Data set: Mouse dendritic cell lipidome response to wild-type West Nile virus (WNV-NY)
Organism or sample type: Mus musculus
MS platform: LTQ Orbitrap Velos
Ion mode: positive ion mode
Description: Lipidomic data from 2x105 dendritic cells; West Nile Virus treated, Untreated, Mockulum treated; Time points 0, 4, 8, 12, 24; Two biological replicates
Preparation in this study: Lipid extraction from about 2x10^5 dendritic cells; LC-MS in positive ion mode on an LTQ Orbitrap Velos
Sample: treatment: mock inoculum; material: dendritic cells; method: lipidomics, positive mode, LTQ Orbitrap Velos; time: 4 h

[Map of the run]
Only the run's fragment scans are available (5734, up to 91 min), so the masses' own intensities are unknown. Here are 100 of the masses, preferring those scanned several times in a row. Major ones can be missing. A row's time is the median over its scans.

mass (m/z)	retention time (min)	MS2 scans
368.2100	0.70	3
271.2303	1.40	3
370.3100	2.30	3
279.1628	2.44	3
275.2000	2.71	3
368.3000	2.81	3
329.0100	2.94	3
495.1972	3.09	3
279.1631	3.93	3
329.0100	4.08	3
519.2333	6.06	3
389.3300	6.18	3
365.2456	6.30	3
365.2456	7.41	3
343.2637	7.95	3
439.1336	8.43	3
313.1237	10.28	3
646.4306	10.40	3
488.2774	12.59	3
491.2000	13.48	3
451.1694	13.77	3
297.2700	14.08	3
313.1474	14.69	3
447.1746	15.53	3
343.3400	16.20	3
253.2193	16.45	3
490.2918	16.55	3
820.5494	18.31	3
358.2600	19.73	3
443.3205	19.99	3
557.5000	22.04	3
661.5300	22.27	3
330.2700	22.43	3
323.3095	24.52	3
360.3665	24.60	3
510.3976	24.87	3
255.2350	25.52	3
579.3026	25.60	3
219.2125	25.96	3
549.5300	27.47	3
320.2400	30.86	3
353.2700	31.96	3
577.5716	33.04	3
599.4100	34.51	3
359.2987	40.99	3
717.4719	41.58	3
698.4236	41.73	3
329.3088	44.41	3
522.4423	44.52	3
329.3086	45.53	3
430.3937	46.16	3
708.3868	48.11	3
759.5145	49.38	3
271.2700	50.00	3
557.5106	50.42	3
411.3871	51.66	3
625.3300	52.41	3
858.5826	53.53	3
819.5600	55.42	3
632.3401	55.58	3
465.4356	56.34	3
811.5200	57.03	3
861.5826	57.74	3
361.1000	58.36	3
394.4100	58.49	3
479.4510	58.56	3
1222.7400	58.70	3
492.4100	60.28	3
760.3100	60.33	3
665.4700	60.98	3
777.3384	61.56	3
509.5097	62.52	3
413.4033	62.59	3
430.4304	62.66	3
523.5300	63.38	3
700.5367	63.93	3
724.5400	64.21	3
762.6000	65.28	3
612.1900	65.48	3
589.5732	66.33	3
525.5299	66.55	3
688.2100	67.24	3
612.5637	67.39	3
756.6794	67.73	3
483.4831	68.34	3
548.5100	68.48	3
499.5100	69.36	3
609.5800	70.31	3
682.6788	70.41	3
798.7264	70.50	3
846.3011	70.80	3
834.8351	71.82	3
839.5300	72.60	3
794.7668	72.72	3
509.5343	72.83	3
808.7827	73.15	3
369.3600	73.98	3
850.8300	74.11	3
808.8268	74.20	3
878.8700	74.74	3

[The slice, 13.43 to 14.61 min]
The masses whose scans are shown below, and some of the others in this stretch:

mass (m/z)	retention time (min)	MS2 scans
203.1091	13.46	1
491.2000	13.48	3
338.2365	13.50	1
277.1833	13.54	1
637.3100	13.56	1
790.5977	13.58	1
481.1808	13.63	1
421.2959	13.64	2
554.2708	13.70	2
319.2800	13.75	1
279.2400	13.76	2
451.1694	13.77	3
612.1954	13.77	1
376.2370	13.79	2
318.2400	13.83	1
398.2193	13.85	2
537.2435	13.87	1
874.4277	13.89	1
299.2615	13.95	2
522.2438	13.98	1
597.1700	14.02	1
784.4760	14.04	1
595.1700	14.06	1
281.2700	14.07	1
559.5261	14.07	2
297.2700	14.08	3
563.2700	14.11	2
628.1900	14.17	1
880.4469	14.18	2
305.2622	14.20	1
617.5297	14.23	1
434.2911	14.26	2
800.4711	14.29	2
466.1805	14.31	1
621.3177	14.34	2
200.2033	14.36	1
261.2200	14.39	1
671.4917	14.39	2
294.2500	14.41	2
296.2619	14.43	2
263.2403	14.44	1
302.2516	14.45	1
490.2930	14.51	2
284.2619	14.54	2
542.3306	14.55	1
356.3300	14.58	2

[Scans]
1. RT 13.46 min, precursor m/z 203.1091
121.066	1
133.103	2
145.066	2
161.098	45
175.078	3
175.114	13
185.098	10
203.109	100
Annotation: The ion is C13H15O2+.
Peaks: 145.066 C10H9O+; 161.098 C11H13O+; 175.078 C11H11O2+; 175.114 C12H15O+; 185.098 C13H13O+; 203.109 precursor

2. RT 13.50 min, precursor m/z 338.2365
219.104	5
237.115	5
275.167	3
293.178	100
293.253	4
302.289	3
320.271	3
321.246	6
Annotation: Tentative composition C19H32NO4+.
Peaks: 237.115 C13H17O4+; 293.178 C17H25O4+

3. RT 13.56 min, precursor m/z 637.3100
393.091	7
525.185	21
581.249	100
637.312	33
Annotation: Losses from the precursor: C4H8 to 581.249. Candidate ion formulas, none certain: C29H49O15+ 0.47. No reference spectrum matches.

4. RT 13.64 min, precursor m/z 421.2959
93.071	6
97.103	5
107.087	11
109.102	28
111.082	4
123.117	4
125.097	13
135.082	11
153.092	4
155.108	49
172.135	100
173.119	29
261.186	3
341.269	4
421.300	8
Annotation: By mass alone: 109.102 C8H13+, 107.087 C8H11+, 97.103 C7H13+, 93.071 C7H9+. Formula: undetermined. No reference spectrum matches.

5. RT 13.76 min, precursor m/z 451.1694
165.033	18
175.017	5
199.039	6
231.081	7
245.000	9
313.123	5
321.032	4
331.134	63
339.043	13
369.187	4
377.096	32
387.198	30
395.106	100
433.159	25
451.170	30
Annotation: Losses from the precursor: H2O to 433.159, C4H8 to 395.106. Candidate ion formulas, none certain: C21H28N2O7P+ 0.09. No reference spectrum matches.

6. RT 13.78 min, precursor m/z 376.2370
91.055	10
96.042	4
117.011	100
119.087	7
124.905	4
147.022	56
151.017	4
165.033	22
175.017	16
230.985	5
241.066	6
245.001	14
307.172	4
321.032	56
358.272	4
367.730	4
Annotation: By mass alone: 119.087 C9H11+, 91.055 C7H7+. Formula: undetermined. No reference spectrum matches.

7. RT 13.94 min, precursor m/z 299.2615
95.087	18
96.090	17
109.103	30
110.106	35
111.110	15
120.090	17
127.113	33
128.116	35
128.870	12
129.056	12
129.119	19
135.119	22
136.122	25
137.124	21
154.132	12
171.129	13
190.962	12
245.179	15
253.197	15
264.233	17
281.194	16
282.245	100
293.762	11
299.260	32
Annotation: Tentative composition C18H35O3+. This scan alone may not settle the call.

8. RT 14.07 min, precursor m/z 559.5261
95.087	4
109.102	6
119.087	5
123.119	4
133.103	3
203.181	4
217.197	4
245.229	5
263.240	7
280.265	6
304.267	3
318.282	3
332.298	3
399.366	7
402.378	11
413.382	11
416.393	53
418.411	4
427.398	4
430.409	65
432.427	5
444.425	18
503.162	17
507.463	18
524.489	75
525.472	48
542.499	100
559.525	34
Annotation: Tentative composition C36H67N2O2+.
Peaks: 95.087 C7H11+; 109.102 C8H13+; 119.087 C9H11+; 245.229 C18H29+; 263.240 C18H31O+; 280.265 C18H34NO+; 399.366 C28H47O+; 402.378 C27H48NO+; 413.382 C29H49O+; 416.393 C28H50NO+; 430.409 C29H52NO+; 432.427 C29H54NO+; 444.425 C30H54NO+; 524.489 C36H62NO+; 542.499 C36H64NO2+; 559.525 precursor

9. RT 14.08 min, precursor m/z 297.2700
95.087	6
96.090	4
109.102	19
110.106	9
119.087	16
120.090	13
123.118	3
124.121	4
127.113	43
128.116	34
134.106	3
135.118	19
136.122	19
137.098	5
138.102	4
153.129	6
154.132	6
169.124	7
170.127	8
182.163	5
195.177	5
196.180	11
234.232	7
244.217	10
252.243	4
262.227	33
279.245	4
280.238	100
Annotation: By mass alone: 95.087 C7H11+. Formula: undetermined. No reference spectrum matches.

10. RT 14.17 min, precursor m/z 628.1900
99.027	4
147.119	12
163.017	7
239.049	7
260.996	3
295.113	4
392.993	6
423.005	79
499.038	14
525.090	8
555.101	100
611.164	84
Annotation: Losses from the precursor: NH3 to 611.164. By mass alone: 147.119 C11H15+. Candidate ion formulas, none certain: C20H39NO19P+ 0.13. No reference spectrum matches.

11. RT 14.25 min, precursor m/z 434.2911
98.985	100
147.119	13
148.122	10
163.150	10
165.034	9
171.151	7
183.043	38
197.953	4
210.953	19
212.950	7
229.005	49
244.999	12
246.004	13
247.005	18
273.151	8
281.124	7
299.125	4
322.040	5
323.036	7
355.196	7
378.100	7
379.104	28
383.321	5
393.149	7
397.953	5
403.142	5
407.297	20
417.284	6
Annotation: By mass alone: 163.150 C12H19+, 147.119 C11H15+. Formula: undetermined. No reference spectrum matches.

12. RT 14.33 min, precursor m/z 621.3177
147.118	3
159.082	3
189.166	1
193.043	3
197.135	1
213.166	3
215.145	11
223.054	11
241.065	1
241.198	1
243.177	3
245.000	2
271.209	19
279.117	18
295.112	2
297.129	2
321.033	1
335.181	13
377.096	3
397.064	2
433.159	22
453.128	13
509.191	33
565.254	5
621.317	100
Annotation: Ion C33H51O7P2+, likely [M+H]+ of C33H50O7P2; structure open. Likely class: Benzene and substituted derivatives.
Peaks: 147.118 C11H15+; 159.082 C11H11O+; 213.166 C16H21+; 215.145 C15H19O+; 223.054 C11H12O3P+; 243.177 C17H23O+; 245.000 C5H11O7P2+; 271.209 C19H27O+; 279.117 C15H20O3P+; 377.096 C15H23O7P2+; 397.064 C17H19O7P2+; 433.159 C19H31O7P2+; 453.128 C21H27O7P2+; 509.191 C25H35O7P2+; 565.254 C29H43O7P2+; 621.317 precursor

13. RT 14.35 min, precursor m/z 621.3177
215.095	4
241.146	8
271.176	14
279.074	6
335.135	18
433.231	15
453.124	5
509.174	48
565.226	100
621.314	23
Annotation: The ion is C33H51O7P2+. This scan alone may not settle the call. Some main peaks are unassigned, so the spectrum may be mixed.

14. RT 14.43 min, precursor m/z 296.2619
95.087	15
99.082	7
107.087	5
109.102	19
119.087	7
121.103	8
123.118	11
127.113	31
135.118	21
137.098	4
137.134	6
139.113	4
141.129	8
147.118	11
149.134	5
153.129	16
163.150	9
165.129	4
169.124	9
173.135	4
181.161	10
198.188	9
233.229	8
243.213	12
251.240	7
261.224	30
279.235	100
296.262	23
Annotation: The ion is C18H34NO2+.
Peaks: 95.087 C7H11+; 99.082 C6H11O+; 107.087 C8H11+; 109.102 C8H13+; 119.087 C9H11+; 121.103 C9H13+; 123.118 C9H15+; 127.113 C8H15O+; 135.118 C10H15+; 137.134 C10H17+; 141.129 C9H17O+; 147.118 C11H15+; 149.134 C11H17+; 153.129 C10H17O+; 163.150 C12H19+; 165.129 C11H17O+; 169.124 C10H17O2+; 181.161 C12H21O+; 198.188 C12H24NO+; 233.229 C17H29+; 243.213 C18H27+; 251.240 C17H31O+; 261.224 C18H29O+; 279.235 C18H31O2+; 296.262 precursor

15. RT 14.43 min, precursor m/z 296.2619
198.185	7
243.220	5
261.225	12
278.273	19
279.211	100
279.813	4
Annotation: The ion is C18H34NO2+. This scan alone may not settle the call. Some main peaks are unassigned, so the spectrum may be mixed.

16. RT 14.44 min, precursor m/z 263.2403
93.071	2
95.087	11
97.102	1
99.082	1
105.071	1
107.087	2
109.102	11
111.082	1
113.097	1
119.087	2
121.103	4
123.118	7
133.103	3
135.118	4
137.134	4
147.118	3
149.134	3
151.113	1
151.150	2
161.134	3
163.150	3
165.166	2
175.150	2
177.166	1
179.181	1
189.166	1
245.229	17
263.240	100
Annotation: The ion is C18H31O+. Likely class: Fatty Acyls.
Peaks: 93.071 C7H9+; 95.087 C7H11+; 97.102 C7H13+; 99.082 C6H11O+; 105.071 C8H9+; 107.087 C8H11+; 109.102 C8H13+; 111.082 C7H11O+; 113.097 C7H13O+; 119.087 C9H11+; 121.103 C9H13+; 123.118 C9H15+; 133.103 C10H13+; 135.118 C10H15+; 137.134 C10H17+; 147.118 C11H15+; 149.134 C11H17+; 151.113 C10H15O+; 151.150 C11H19+; 161.134 C12H17+; 163.150 C12H19+; 165.166 C12H21+; 175.150 C13H19+; 177.166 C13H21+; 179.181 C13H23+; 189.166 C14H21+; 245.229 C18H29+; 263.240 precursor

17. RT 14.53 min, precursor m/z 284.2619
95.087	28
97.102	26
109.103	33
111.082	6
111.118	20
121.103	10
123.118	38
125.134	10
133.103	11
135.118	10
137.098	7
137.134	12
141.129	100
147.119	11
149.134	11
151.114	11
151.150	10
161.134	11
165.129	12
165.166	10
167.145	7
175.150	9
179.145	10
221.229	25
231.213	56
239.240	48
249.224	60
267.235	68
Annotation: The ion is C17H34NO2+.
Peaks: 95.087 C7H11+; 97.102 C7H13+; 109.103 C8H13+; 111.082 C7H11O+; 111.118 C8H15+; 121.103 C9H13+; 123.118 C9H15+; 125.134 C9H17+; 133.103 C10H13+; 135.118 C10H15+; 137.098 C9H13O+; 137.134 C10H17+; 141.129 C9H17O+; 147.119 C11H15+; 149.134 C11H17+; 151.114 C10H15O+; 151.150 C11H19+; 165.166 C12H21+; 167.145 C11H19O+; 221.229 C16H29+; 231.213 C17H27+; 239.240 C16H31O+; 249.224 C17H29O+; 267.235 C17H31O2+

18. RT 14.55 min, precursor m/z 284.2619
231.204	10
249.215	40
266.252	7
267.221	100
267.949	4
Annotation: Tentative composition C17H34NO2+.

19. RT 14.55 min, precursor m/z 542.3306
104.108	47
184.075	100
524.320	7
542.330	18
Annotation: lysophosphatidylcholine; LPC 20:5; C28H48NO7P; [M+H]+.
Peaks: 104.108 C5H14NO+; 184.075 C5H15NO4P+; 524.320 C28H47NO6P+; 542.330 precursor

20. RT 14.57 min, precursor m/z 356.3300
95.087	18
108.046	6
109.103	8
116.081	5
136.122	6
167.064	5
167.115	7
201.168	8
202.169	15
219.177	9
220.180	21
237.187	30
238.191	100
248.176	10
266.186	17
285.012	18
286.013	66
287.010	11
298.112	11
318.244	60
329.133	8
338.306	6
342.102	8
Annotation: By mass alone: 109.103 C8H13+, 95.087 C7H11+. Formula: undetermined. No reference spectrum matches.

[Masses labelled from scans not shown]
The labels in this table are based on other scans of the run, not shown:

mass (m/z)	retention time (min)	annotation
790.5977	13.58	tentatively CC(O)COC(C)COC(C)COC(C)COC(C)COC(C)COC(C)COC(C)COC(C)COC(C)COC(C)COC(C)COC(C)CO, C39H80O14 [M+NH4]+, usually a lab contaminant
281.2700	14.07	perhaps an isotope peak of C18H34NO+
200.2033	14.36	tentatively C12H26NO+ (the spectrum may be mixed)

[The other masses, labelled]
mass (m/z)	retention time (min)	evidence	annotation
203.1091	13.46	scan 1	C13H15O2+
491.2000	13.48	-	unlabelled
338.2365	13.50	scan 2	tentatively C19H32NO4+
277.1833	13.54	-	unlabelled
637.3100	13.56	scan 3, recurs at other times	unlabelled (perhaps background, or a peak's tail)
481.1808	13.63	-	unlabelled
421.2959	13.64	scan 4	unlabelled
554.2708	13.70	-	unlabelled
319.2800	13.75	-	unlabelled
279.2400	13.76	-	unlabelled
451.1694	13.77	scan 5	unlabelled
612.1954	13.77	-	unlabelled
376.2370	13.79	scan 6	unlabelled
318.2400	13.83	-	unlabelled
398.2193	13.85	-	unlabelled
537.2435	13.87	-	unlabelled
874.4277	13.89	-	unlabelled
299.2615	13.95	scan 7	tentatively C18H35O3+
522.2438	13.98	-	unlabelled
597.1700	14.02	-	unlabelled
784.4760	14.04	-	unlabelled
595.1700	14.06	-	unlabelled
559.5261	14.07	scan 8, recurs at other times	tentatively C36H67N2O2+ (perhaps background, or a peak's tail)
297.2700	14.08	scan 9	unlabelled
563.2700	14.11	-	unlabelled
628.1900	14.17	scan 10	unlabelled
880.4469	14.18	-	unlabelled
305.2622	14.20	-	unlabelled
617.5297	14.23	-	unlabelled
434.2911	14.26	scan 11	unlabelled
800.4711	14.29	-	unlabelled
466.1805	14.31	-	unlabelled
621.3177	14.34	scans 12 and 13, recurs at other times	probably C33H50O7P2 [M+H]+ (perhaps background, or a peak's tail)
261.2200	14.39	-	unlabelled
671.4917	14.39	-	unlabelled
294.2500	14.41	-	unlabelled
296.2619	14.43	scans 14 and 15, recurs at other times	C18H34NO2+ (perhaps background, or a peak's tail)
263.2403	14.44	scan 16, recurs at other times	C18H31O+ (perhaps background, or a peak's tail)
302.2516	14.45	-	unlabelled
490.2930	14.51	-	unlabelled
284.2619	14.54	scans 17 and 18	C17H34NO2+
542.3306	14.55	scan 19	LPC 20:5, C28H48NO7P [M+H]+
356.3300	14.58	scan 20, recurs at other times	unlabelled (perhaps background, or a peak's tail)